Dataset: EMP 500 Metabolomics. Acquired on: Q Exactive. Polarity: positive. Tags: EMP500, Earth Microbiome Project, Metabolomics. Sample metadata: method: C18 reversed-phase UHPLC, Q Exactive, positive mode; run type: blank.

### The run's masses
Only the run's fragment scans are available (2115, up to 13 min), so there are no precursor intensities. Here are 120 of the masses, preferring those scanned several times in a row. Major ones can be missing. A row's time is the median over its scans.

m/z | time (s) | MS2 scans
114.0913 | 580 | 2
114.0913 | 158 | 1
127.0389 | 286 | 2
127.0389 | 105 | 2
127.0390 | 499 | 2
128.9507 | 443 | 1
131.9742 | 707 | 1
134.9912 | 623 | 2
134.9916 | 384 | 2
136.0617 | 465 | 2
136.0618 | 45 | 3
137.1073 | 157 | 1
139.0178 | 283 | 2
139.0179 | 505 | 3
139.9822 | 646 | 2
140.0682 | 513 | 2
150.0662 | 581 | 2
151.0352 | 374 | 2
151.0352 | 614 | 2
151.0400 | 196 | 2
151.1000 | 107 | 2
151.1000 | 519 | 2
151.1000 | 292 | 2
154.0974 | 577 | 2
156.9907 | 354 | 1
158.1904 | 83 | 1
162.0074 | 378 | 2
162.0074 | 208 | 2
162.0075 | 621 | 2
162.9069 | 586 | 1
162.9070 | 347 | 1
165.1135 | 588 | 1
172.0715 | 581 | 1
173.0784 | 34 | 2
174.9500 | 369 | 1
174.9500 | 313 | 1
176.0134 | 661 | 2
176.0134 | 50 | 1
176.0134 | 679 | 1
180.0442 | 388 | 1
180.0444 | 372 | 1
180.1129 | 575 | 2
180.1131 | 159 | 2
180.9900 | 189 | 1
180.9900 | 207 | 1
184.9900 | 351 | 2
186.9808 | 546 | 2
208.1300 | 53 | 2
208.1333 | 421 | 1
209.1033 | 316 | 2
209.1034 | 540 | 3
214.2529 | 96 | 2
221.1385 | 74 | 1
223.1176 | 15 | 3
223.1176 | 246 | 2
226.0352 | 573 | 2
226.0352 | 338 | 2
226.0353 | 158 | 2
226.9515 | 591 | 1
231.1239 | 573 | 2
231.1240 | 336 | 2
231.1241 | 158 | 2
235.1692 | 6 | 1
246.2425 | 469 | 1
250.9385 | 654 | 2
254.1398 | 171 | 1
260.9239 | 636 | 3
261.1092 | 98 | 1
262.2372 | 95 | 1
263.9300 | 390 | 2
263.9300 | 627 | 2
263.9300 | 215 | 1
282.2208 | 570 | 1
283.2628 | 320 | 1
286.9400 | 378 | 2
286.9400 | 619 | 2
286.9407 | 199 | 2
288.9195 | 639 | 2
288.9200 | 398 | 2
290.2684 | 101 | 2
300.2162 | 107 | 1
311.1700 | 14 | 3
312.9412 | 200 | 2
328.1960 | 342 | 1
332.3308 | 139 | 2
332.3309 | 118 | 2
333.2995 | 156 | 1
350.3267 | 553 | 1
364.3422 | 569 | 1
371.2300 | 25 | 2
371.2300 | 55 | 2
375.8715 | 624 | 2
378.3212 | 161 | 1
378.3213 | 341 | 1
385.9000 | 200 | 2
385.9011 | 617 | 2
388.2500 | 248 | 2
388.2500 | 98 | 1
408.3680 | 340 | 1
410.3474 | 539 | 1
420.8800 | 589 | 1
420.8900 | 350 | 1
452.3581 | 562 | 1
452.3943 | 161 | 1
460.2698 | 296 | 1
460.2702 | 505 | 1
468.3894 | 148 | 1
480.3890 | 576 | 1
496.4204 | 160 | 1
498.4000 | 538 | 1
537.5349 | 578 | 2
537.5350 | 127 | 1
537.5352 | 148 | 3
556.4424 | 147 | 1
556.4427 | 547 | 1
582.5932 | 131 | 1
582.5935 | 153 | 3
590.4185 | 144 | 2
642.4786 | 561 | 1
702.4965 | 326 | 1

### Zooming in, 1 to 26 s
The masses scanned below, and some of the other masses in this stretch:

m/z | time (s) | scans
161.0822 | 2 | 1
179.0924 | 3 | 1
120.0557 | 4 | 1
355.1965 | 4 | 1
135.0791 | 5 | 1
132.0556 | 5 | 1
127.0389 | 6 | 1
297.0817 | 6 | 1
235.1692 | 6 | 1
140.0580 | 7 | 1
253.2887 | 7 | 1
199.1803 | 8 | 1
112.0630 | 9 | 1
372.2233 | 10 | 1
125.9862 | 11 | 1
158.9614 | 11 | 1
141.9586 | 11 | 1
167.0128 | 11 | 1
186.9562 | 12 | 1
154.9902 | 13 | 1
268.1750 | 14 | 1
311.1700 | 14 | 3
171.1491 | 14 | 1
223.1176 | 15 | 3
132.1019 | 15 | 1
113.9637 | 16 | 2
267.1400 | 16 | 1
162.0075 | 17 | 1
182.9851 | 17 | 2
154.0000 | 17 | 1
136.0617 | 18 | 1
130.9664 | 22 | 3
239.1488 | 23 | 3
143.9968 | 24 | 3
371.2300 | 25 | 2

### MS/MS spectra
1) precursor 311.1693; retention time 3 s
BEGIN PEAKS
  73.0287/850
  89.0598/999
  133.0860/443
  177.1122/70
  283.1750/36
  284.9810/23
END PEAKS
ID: Likely O=COCCOCCOCCOCCOCCOCCO (C13H26O8, [M+H]+). Likely class: Carboxylic acids and derivatives.
Annotated peaks:
  m/z 73.0287 C3H5O2+
  m/z 89.0598 C4H9O2+ from *CCOCCO
  m/z 133.0860 C6H13O3+ from *CCOCCOCCO
  m/z 177.1122 C8H17O4+ from *CCOCCOCCOCCO
Possible structures for C13H26O8 [M+H]+ (probability):
  O=COCCOCCOCCOCCOCCOCCO: 0.71
  O=C(O)CCOCCOCCOCCOCCOCCO: 0.03
  something else: 0.26

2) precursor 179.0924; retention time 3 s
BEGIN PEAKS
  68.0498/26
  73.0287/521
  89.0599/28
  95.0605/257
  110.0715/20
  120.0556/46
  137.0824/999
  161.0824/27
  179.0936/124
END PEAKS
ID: Likely formula C8H10N4O ([M+H]+, ion C8H11N4O+). A better scan would help confirm this.
Annotated peaks:
  m/z 95.0605 C5H7N2+ (C3H4N2O lost)
  m/z 120.0556 C6H6N3+ (C2H5NO lost)
  m/z 137.0824 C6H9N4+ (C2H2O lost)
  m/z 179.0936 C8H11N4O+ (precursor)

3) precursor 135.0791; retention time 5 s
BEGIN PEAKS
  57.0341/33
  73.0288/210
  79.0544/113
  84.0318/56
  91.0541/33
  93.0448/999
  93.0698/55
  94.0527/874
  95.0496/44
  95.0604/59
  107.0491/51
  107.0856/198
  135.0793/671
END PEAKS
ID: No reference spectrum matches. No formula scored well. Low-mass fragments fit 107.0856 C8H11+, 95.0604 C5H7N2+, 93.0698 C7H9+, 93.0448 C5H5N2+, 79.0544 C6H7+.

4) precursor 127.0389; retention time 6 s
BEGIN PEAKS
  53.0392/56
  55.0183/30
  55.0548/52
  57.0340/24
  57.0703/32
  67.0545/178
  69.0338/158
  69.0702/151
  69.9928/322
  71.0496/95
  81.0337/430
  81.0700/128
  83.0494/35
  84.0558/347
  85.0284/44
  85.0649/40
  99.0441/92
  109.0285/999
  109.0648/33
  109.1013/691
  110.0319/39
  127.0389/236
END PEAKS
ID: Best ion formula, uncertain: C6H7O3+.
Annotated peaks:
  m/z 53.0392 C4H5+ (C2H2O3 lost)
  m/z 55.0548 C4H7+ (C2O3 lost)
  m/z 69.0338 C4H5O+ (C2H2O2 lost)
  m/z 71.0496 C4H7O+ (C2O2 lost)
  m/z 81.0337 C5H5O+ (CH2O2 lost)
  m/z 85.0284 C4H5O2+ (C2H2O lost)
  m/z 99.0441 C5H7O2+ (CO lost)
  m/z 109.0285 C6H5O2+ (H2O lost)
  m/z 127.0389 C6H7O3+ (precursor)

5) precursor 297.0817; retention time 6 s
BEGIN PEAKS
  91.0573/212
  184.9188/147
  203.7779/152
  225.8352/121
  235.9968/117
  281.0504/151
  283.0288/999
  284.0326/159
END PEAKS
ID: Likely siloxane background ion. A better scan would help confirm this.

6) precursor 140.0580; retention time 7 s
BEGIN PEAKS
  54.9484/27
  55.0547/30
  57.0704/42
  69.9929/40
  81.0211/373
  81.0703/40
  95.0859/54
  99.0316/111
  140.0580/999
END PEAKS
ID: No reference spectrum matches. No formula scored well.

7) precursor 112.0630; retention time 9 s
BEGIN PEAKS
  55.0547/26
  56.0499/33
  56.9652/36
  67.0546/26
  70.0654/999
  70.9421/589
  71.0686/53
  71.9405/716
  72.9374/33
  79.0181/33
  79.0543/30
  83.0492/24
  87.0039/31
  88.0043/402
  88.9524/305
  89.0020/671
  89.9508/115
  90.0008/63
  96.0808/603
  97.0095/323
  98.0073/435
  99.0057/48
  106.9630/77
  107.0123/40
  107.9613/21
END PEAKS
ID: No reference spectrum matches. No formula scored well. Low-mass fragments fit 70.0654 C4H8N+. Possible markers: 70.0654 (proline immonium).

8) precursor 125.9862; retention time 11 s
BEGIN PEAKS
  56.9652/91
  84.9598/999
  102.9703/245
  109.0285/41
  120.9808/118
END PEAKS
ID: Likely calcium adduct ion: CaC3H4NO2+.

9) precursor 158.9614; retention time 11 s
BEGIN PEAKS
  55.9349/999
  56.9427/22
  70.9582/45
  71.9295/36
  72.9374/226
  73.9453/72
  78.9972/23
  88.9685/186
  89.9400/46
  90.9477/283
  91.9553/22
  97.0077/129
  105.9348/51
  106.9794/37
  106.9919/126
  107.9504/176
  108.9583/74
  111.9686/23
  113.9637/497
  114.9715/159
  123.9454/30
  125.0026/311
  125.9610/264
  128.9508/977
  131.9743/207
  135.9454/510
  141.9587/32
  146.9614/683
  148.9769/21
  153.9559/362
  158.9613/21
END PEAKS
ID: Likely salt cluster ion.

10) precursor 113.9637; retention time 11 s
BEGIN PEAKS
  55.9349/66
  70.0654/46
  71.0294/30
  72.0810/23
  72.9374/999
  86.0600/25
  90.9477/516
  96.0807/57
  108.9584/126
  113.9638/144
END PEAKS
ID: Likely iron adduct ion: FeC2H4NO+.

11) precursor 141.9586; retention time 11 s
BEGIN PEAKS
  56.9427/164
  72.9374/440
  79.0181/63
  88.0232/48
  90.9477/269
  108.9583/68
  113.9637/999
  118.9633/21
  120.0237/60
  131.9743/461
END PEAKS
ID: Likely inorganic or metal-containing ion.

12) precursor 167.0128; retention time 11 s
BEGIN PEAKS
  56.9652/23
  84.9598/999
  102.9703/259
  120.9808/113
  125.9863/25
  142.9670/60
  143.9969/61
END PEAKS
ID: Likely calcium adduct ion: CaC5H7N2O2+.

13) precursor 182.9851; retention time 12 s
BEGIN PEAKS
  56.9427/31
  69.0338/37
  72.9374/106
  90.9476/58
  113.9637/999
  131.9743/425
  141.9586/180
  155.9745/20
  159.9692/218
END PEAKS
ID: Likely inorganic or metal-containing ion.

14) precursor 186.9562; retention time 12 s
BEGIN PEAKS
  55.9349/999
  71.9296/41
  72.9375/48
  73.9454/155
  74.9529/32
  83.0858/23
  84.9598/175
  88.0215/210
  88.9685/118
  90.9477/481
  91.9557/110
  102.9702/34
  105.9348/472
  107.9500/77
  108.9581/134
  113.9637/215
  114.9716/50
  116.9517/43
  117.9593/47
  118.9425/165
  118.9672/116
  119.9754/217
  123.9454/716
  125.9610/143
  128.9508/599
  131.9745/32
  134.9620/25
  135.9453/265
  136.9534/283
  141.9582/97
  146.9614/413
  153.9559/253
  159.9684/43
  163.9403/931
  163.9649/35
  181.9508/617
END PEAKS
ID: Likely inorganic or metal-containing ion.

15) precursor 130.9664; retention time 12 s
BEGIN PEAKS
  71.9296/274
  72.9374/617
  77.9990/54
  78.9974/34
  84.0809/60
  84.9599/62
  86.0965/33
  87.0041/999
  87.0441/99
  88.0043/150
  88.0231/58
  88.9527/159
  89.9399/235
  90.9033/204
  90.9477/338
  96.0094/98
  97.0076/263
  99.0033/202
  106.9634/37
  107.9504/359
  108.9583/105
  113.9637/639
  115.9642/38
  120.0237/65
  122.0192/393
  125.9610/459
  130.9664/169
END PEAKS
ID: Likely iron adduct ion: FeC2H5NO2+.

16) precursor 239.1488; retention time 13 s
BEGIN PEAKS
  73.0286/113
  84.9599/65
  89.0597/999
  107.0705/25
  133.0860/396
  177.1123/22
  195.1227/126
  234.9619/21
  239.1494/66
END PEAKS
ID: Likely pentaethylene glycol, OCCOCCOCCOCCOCCO (C10H22O6, [M+H]+). Likely class: Organooxygen compounds.
Annotated peaks:
  m/z 73.0286 C3H5O2+
  m/z 89.0597 C4H9O2+ from *CCOCCO
  m/z 133.0860 C6H13O3+ from *CCOCCOCCO
  m/z 195.1227 C8H19O5+ (C2H4O lost)
  m/z 239.1494 C10H23O6+ (precursor)
Possible structures for C10H22O6 [M+H]+ (probability):
  pentaethylene glycol, OCCOCCOCCOCCOCCO: 0.87
  something else: 0.13

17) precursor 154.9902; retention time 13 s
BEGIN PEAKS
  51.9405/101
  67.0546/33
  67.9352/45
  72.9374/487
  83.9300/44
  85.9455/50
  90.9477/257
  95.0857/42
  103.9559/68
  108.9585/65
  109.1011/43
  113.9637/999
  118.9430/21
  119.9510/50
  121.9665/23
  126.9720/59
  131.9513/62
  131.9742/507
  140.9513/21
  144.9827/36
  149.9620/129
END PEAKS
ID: Likely inorganic or metal-containing ion.

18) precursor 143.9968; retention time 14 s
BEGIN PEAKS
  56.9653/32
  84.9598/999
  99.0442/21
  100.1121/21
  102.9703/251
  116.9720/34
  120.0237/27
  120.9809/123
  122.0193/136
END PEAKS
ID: Likely inorganic or metal-containing ion.

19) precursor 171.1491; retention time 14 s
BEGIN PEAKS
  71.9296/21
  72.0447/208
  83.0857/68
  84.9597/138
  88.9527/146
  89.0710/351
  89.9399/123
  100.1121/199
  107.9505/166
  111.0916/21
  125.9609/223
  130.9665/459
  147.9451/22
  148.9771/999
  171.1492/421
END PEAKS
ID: Best ion formula, uncertain: C9H19N2O+. Much of the strong signal is not assigned to this ion.

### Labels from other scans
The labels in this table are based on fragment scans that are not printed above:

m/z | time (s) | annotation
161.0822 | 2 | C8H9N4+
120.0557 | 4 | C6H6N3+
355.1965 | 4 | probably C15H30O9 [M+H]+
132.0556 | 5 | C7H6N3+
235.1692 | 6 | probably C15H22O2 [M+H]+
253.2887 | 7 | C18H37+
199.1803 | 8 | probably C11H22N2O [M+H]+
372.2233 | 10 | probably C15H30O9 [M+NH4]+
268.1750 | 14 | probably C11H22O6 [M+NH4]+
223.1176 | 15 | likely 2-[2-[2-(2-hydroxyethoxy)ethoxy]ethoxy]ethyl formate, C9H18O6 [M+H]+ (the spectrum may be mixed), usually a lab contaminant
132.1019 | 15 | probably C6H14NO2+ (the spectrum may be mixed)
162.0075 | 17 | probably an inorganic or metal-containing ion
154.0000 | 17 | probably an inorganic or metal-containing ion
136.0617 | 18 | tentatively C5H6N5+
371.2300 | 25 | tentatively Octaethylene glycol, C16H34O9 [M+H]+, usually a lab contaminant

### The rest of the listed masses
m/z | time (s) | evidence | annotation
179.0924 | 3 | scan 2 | probably C8H10N4O [M+H]+
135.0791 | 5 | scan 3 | unassigned
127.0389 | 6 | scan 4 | tentatively C6H7O3+
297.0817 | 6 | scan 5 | probably a siloxane background ion
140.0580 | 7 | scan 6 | unassigned
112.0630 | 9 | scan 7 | unassigned
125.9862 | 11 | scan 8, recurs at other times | probably a calcium adduct ion (perhaps background, or a peak's tail)
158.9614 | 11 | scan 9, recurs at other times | probably a salt cluster ion (perhaps background, or a peak's tail)
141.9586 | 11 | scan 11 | probably an inorganic or metal-containing ion
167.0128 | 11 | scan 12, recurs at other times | probably a calcium adduct ion (perhaps background, or a peak's tail)
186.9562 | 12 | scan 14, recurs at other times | probably an inorganic or metal-containing ion (perhaps background, or a peak's tail)
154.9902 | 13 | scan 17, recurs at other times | probably an inorganic or metal-containing ion (perhaps background, or a peak's tail)
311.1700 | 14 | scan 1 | likely O=COCCOCCOCCOCCOCCOCCO, C13H26O8 [M+H]+, usually a lab contaminant
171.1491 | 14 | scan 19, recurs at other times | tentatively C9H19N2O+ (the spectrum may be mixed) (perhaps background, or a peak's tail)
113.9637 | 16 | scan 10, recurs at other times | probably an iron adduct ion (perhaps background, or a peak's tail)
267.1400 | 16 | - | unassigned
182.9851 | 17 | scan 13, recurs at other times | probably an inorganic or metal-containing ion (perhaps background, or a peak's tail)
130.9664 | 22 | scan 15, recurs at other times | probably an iron adduct ion (perhaps background, or a peak's tail)
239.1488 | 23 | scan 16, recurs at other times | likely pentaethylene glycol, C10H22O6 [M+H]+, usually a lab contaminant (perhaps background, or a peak's tail)
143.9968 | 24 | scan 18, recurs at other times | probably an inorganic or metal-containing ion (perhaps background, or a peak's tail)